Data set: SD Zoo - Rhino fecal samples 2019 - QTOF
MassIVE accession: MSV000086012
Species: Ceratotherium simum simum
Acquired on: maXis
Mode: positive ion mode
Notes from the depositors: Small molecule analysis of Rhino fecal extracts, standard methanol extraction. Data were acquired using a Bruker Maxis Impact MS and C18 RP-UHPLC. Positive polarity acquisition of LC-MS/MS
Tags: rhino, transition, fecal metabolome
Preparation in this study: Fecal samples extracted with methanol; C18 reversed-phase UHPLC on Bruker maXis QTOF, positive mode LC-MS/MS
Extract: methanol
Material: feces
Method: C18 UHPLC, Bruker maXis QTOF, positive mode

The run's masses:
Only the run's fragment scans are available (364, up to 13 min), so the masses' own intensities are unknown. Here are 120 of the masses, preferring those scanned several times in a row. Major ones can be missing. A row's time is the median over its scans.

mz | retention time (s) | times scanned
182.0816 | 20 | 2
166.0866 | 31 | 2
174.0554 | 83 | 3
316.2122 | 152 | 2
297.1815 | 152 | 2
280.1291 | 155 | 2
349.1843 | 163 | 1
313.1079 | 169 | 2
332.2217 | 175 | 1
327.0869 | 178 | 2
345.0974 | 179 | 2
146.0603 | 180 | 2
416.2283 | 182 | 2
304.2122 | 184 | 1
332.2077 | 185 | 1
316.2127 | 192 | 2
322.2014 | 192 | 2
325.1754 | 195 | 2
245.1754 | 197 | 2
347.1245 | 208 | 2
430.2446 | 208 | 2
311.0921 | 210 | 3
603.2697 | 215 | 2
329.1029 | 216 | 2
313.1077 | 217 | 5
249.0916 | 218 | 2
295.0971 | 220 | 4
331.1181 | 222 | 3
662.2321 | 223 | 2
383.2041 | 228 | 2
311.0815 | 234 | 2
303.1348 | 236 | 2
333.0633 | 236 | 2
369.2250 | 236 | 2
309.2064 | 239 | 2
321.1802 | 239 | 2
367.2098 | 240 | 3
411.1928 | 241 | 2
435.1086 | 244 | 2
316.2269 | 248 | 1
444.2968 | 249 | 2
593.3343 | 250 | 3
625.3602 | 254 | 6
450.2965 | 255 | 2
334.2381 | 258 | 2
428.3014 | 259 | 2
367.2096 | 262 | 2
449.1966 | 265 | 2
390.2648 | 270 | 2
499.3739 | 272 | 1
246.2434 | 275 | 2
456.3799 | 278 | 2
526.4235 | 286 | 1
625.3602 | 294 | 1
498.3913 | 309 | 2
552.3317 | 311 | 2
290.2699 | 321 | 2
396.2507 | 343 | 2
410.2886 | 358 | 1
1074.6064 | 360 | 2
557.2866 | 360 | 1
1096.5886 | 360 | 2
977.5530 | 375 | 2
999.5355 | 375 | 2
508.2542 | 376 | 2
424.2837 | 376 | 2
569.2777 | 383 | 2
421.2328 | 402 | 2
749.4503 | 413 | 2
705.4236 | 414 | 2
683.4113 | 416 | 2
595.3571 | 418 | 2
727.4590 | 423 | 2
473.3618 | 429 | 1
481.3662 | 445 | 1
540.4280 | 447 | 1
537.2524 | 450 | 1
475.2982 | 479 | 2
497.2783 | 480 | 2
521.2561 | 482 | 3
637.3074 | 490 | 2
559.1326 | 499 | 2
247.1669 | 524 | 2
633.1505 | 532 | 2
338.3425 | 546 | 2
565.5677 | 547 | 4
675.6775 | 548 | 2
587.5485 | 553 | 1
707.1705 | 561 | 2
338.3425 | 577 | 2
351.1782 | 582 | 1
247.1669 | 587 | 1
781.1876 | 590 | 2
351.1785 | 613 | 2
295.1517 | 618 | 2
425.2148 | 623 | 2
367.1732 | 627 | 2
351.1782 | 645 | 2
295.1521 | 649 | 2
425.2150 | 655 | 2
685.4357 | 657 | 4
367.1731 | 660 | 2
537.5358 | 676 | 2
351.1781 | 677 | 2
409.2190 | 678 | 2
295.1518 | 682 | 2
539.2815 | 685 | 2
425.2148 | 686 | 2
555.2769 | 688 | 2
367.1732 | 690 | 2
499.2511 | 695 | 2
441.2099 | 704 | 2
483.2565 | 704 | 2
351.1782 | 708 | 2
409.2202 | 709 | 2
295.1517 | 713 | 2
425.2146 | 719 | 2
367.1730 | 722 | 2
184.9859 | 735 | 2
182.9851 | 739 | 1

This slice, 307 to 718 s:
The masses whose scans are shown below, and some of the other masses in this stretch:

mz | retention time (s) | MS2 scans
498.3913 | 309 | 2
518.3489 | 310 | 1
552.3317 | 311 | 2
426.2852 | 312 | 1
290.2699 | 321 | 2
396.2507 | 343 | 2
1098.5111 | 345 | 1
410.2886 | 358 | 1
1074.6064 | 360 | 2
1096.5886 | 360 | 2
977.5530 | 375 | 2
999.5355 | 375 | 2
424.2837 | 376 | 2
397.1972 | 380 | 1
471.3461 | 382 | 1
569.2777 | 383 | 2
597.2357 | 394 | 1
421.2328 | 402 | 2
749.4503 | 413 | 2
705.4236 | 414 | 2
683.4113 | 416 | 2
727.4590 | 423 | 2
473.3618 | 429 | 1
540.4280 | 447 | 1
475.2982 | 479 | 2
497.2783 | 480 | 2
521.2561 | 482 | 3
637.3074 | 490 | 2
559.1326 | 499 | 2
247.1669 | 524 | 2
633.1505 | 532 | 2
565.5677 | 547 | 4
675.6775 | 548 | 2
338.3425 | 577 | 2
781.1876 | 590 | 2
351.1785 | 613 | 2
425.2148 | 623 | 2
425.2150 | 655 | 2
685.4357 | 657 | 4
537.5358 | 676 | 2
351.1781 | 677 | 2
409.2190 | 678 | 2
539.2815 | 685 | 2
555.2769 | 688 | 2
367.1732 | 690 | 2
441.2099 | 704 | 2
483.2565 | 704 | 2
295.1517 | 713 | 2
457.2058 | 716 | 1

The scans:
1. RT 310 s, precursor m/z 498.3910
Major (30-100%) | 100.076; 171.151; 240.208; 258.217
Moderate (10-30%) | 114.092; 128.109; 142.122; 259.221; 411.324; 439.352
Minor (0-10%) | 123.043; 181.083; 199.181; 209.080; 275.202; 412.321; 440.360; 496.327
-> Tentative composition C27H52N3O5+. Confidence 0.82.
Peak assignments:
439.352: C25H47N2O4+ (C2H5NO lost)
411.324: C23H43N2O4+ (C4H9NO lost)
258.217: C13H28N3O2+
209.080: C11H13O4+
199.181: C11H23N2O+
181.083: C5H13N2O5+
142.122: C8H16NO+
114.092: C6H12NO+
100.076: C5H10NO+

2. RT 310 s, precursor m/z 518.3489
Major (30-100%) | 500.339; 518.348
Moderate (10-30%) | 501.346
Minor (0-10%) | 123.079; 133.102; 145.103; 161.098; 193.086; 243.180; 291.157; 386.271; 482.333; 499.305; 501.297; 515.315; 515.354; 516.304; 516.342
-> Tentative composition C30H48NO6+. A better scan would help confirm this. Confidence 0.78.
Peak assignments:
500.339: C30H46NO5+ (H2O lost)
386.271: C24H36NO3+ (C6H12O3 lost)
291.157: C17H23O4+
193.086: C11H13O3+
133.102: C10H13+
123.079: C8H11O+

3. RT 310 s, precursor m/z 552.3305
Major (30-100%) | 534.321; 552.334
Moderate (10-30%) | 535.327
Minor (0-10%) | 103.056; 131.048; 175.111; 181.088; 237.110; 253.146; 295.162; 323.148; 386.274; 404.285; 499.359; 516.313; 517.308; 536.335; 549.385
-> Tentative composition C33H46NO6+. Confidence 0.82.
Peak assignments:
552.334: precursor
534.321: C33H44NO5+ (H2O lost)
516.313: C33H42NO4+ (2 H2O lost)
237.110: C13H17O4+
175.111: C12H15O+

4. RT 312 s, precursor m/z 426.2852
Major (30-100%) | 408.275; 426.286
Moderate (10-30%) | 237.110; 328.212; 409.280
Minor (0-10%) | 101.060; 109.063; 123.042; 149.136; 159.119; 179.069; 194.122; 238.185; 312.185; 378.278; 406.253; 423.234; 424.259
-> C23H40NO6+; most likely C23H39NO6 as [M+H]+. No structure assigned. A better scan would help confirm this. Confidence 0.78.
Peak assignments:
426.286: precursor
408.275: C23H38NO5+ (H2O lost)
328.212: C17H30NO5+ (C6H10O lost)
179.069: C10H11O3+
101.060: C5H9O2+
Chance of each structure for C23H39NO6 [M+H]+:
0.29 Prostaglandin E2 serinol amide, CCCCCC(O)C=CC1C(O)CC(=O)C1CC=CCCCC(=O)NC(CO)CO
0.71 not listed

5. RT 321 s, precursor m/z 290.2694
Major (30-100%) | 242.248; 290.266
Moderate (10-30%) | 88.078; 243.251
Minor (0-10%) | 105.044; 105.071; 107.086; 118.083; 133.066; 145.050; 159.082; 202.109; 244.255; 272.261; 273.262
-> Tentative composition C16H36NO3+. A better scan would help confirm this. Confidence 0.89.
Peak assignments:
290.266: precursor
242.248: C15H32NO+ (CH4O2 lost)
107.086: C8H11+

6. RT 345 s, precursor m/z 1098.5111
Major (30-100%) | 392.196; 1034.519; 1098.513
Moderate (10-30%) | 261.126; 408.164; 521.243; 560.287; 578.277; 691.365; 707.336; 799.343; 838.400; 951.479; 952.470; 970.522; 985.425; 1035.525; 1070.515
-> [M+H]+ of C56H75N9O10S2; a weak lead is CCC(C)C1NC(=O)C(Cc2c[nH]c3ccccc23)NC(=O)C(Cc2ccccc2)NC(=O)C(Cc2ccccc2)NC(=O)C2CCCN2C(=O)C(CC[S+](C)[O-])NC(=O)C(CC(C)C)NC(=O)C(CC[S+](C)[O-])NC1=O or something close to it. Confidence 0.51. Likely class: Carboxylic acids and derivatives.
Chance of each structure for C56H75N9O10S2 [M+H]+:
0.41 CCC(C)C1NC(=O)C(Cc2c[nH]c3ccccc23)NC(=O)C(Cc2ccccc2)NC(=O)C(Cc2ccccc2)NC(=O)C2CCCN2C(=O)C(CC[S+](C)[O-])NC(=O)C(CC(C)C)NC(=O)C(CC[S+](C)[O-])NC1=O
0.21 Cyclolinopeptide G, CCC(C)C1NC(=O)C(Cc2c[nH]c3ccccc23)NC(=O)C(Cc2ccccc2)NC(=O)C(Cc2ccccc2)NC(=O)C2CCCN2C(=O)C(CC[S+](C)[O-])NC(=O)C(C(C)CC)NC(=O)C(CC[S+](C)[O-])NC1=O
0.38 not listed

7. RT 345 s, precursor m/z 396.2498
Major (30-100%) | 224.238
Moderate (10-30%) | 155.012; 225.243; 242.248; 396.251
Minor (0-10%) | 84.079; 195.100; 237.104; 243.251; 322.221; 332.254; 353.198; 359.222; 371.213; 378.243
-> C18H39NO6P+; most likely C18H38NO6P as [M+H]+. No structure assigned. Confidence 0.80.
Peak assignments:
396.251: precursor
378.243: C18H37NO5P+ (H2O lost)
242.248: C15H32NO+ (C3H7O5P lost)
224.238: C15H30N+ (C3H9O6P lost)
195.100: C11H15O3+

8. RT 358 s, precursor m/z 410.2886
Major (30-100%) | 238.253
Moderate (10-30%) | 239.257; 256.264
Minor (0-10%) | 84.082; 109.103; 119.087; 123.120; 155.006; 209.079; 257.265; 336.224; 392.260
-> Ranked ion formulas (unconfirmed): C23H40NO5+, score 0.46.

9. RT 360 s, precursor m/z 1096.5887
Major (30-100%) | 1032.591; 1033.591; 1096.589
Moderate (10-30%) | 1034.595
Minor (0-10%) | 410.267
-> [M+Na]+ of C56H83N9O10S; a weak lead is CCC(C)C1N=C(O)C(CC(C)C)N=C(O)C(CC[S+](C)[O-])N=C(O)C(C(C)CC)N=C(O)C(C(C)C)N=C(O)C(Cc2ccccc2)N=C(O)C(Cc2ccccc2)N=C(O)C2CCCN2C(=O)C2CCCN2C1=O or something close to it.

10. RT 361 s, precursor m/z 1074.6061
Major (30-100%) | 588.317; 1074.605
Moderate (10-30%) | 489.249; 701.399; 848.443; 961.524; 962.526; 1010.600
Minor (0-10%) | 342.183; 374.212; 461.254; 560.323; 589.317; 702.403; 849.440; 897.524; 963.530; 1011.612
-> Appears at about the same time as scan 9, and together they fit one molecule, C56H83N9O10S, as [M+Na]+ there and [M+H]+ here. That would make the ion C56H84N9O10S+.
Chance of each structure for C56H83N9O10S [M+H]+:
0.49 CCC(C)C1N=C(O)C(CC(C)C)N=C(O)C(CC[S+](C)[O-])N=C(O)C(C(C)CC)N=C(O)C(C(C)C)N=C(O)C(Cc2ccccc2)N=C(O)C(Cc2ccccc2)N=C(O)C2CCCN2C(=O)C2CCCN2C1=O
0.18 Cyclolinopeptide C, CCC(C)C1NC(=O)C(CC[S+](C)[O-])NC(=O)C(C(C)CC)NC(=O)C(C(C)C)NC(=O)C(Cc2ccccc2)NC(=O)C(Cc2ccccc2)NC(=O)C2CCCN2C(=O)C2CCCN2C(=O)C(C(C)CC)NC1=O
0.33 not listed

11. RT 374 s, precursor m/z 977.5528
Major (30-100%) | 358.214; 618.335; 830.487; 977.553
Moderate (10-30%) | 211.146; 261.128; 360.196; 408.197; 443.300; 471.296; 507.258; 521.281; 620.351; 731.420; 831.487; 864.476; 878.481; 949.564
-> [M+H]+ of C51H76N8O9S; a weak lead is Cyclolinopeptide E, CCC(C)C1NC(=O)C(Cc2ccccc2)NC(=O)C(C(C)CC)NC(=O)C2CCCN2C(=O)C(Cc2ccccc2)NC(=O)C(C(C)C)NC(=O)C(C(C)CC)NC(=O)C(CC[S+](C)[O-])NC1=O or something close to it. Confidence 0.52. Likely class: Carboxylic acids and derivatives.
Peak assignments:
977.553: precursor
949.564: C50H77N8O8S+ (CO lost)
878.481: C46H68N7O8S+ (C5H9NO lost)

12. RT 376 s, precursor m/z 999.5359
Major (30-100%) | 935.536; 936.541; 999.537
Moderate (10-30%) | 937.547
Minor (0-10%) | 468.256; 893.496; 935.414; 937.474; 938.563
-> Comes out with scan 11, and the two masses fit one molecule, C51H76N8O9S, as [M+H]+ there and [M+Na]+ here. So this ion is probably C51H76N8NaO9S+.

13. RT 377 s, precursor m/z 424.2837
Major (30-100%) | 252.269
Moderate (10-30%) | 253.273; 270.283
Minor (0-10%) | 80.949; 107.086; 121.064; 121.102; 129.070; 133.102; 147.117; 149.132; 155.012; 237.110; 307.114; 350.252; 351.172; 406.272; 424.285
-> C20H43NO6P+; most likely C20H42NO6P as [M+H]+. No structure assigned. Confidence 0.84. Likely class: Glycerophospholipids. A better scan would help confirm this.
Peak assignments:
424.285: precursor
406.272: C20H41NO5P+ (H2O lost)
252.269: C17H34N+ (C3H9O6P lost)
147.117: C11H15+
133.102: C10H13+
121.102: C9H13+

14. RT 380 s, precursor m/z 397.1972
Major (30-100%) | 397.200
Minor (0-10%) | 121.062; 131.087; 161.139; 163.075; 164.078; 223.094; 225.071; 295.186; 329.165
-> Tentative composition C22H30NaO5+. A better scan would help confirm this.

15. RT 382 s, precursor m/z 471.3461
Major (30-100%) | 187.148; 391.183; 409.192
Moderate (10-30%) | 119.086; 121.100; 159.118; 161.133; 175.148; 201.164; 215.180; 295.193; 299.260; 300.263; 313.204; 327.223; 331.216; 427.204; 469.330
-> The ion is C30H47O4+. Much of the strong signal is not assigned to this ion.

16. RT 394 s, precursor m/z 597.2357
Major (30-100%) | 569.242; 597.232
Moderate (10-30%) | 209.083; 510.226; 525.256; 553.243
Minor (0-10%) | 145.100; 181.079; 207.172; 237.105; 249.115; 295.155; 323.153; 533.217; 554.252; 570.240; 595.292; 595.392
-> Losses from the precursor: CO to 569.242, CO2 to 553.243, CH2O2 + H2O to 533.217.

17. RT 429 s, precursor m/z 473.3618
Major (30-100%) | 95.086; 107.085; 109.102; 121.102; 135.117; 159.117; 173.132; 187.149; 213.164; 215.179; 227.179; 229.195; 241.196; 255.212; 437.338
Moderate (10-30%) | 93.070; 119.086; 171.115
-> C30H49O4+; most likely C30H48O4 as [M+H]+. No structure assigned. Confidence 0.72.
Peak assignments:
437.338: C30H45O2+ (2 H2O lost)
255.212: C19H27+
241.196: C18H25+
229.195: C17H25+
227.179: C17H23+
215.179: C16H23+
213.164: C16H21+
187.149: C14H19+
173.132: C13H17+
159.117: C12H15+
135.117: C10H15+
121.102: C9H13+
119.086: C9H11+
109.102: C8H13+
107.085: C8H11+
95.086: C7H11+
93.070: C7H9+

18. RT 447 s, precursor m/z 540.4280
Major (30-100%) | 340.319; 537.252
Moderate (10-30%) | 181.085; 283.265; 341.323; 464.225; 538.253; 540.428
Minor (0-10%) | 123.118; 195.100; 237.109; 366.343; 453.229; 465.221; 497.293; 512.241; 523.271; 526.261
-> Tentative composition C31H58NO6+. A better scan would help confirm this. Confidence 0.77.
Peak assignments:
540.428: precursor
340.319: C21H42NO2+
283.265: C18H35O2+
181.085: C10H13O3+
123.118: C9H15+

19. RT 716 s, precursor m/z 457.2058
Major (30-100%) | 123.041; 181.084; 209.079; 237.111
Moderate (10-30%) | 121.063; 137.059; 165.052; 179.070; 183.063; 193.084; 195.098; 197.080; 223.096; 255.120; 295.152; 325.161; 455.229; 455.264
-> C20H34NaO10+; most likely C20H34O10 as [M+Na]+. No structure assigned. A better scan would help confirm this. Confidence 0.77.
Peak assignments:
325.161: C15H26NaO6+ (C5H8O4 lost)
295.152: C14H24NaO5+ (C6H10O5 lost)
255.120: C11H20NaO5+
209.079: C9H14NaO4+
195.098: C9H16NaO3+
193.084: C9H14NaO3+
183.063: C7H12NaO4+
181.084: C8H14NaO3+
179.070: C10H11O3+
165.052: C7H10NaO3+
137.059: C8H9O2+
123.041: C5H8NaO2+
121.063: C6H10NaO+

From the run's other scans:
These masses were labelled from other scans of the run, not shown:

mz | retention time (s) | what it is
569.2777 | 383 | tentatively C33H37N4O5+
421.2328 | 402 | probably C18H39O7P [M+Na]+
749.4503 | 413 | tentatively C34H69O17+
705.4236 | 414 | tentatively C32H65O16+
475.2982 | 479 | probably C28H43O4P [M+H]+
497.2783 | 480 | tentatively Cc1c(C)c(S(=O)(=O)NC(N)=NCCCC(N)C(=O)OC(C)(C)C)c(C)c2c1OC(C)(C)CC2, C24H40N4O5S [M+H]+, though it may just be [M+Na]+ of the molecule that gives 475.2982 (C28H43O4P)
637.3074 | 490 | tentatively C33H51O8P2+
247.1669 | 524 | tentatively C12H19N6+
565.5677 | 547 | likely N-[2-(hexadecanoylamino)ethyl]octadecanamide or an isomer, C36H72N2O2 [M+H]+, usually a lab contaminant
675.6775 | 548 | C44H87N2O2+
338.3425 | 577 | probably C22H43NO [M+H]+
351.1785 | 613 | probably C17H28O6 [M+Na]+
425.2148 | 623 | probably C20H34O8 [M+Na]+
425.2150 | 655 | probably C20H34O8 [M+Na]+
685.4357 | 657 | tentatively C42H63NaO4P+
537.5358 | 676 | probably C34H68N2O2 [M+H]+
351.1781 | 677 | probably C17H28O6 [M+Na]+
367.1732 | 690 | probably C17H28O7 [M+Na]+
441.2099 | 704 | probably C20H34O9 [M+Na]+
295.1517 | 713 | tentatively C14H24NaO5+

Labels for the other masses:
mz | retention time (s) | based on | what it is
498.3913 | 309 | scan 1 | tentatively C27H52N3O5+
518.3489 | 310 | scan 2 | tentatively C30H48NO6+
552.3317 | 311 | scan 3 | tentatively C33H46NO6+
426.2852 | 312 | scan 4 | probably C23H39NO6 [M+H]+
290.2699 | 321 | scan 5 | tentatively C16H36NO3+
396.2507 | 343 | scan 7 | probably C18H38NO6P [M+H]+
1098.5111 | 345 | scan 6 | tentatively CCC(C)C1NC(=O)C(Cc2c[nH]c3ccccc23)NC(=O)C(Cc2ccccc2)NC(=O)C(Cc2ccccc2)NC(=O)C2CCCN2C(=O)C(CC[S+](C)[O-])NC(=O)C(CC(C)C)NC(=O)C(CC[S+](C)[O-])NC1=O or an isomer, C56H75N9O10S2 [M+H]+
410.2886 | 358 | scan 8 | unassigned
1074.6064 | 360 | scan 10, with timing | probably [M+H]+ of the molecule that gives 1096.5886 (C56H83N9O10S)
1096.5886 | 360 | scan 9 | tentatively CCC(C)C1N=C(O)C(CC(C)C)N=C(O)C(CC[S+](C)[O-])N=C(O)C(C(C)CC)N=C(O)C(C(C)C)N=C(O)C(Cc2ccccc2)N=C(O)C(Cc2ccccc2)N=C(O)C2CCCN2C(=O)C2CCCN2C1=O or an isomer, C56H83N9O10S [M+Na]+
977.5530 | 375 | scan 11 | tentatively Cyclolinopeptide E or an isomer, C51H76N8O9S [M+H]+
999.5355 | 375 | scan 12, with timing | probably [M+Na]+ of the molecule that gives 977.5530 (tentatively Cyclolinopeptide E or an isomer)
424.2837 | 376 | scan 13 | probably C20H42NO6P [M+H]+
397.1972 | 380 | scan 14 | tentatively C22H30NaO5+
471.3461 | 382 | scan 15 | probably C30H47O4+ (the spectrum may be mixed)
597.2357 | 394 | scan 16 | unassigned
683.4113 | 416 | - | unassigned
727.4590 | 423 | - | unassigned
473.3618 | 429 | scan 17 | probably C30H48O4 [M+H]+
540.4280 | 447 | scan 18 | tentatively C31H58NO6+
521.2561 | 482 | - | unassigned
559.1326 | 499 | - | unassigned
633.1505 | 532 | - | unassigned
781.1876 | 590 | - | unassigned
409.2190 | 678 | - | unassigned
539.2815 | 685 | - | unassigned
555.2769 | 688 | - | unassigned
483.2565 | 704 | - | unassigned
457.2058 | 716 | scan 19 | probably C20H34O10 [M+Na]+

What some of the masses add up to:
- At 360 s, 2 masses probably come from one molecule, tentatively CCC(C)C1N=C(O)C(CC(C)C)N=C(O)C(CC[S+](C)[O-])N=C(O)C(C(C)CC)N=C(O)C(C(C)C)N=C(O)C(Cc2ccccc2)N=C(O)C(Cc2ccccc2)N=C(O)C2CCCN2C(=O)C2CCCN2C1=O or an isomer (C56H83N9O10S): 1096.5886 [M+Na]+ and 1074.6064 [M+H]+.
- At 375 s, 2 masses probably come from one molecule, tentatively Cyclolinopeptide E or an isomer (C51H76N8O9S): 977.5530 [M+H]+ and 999.5355 [M+Na]+.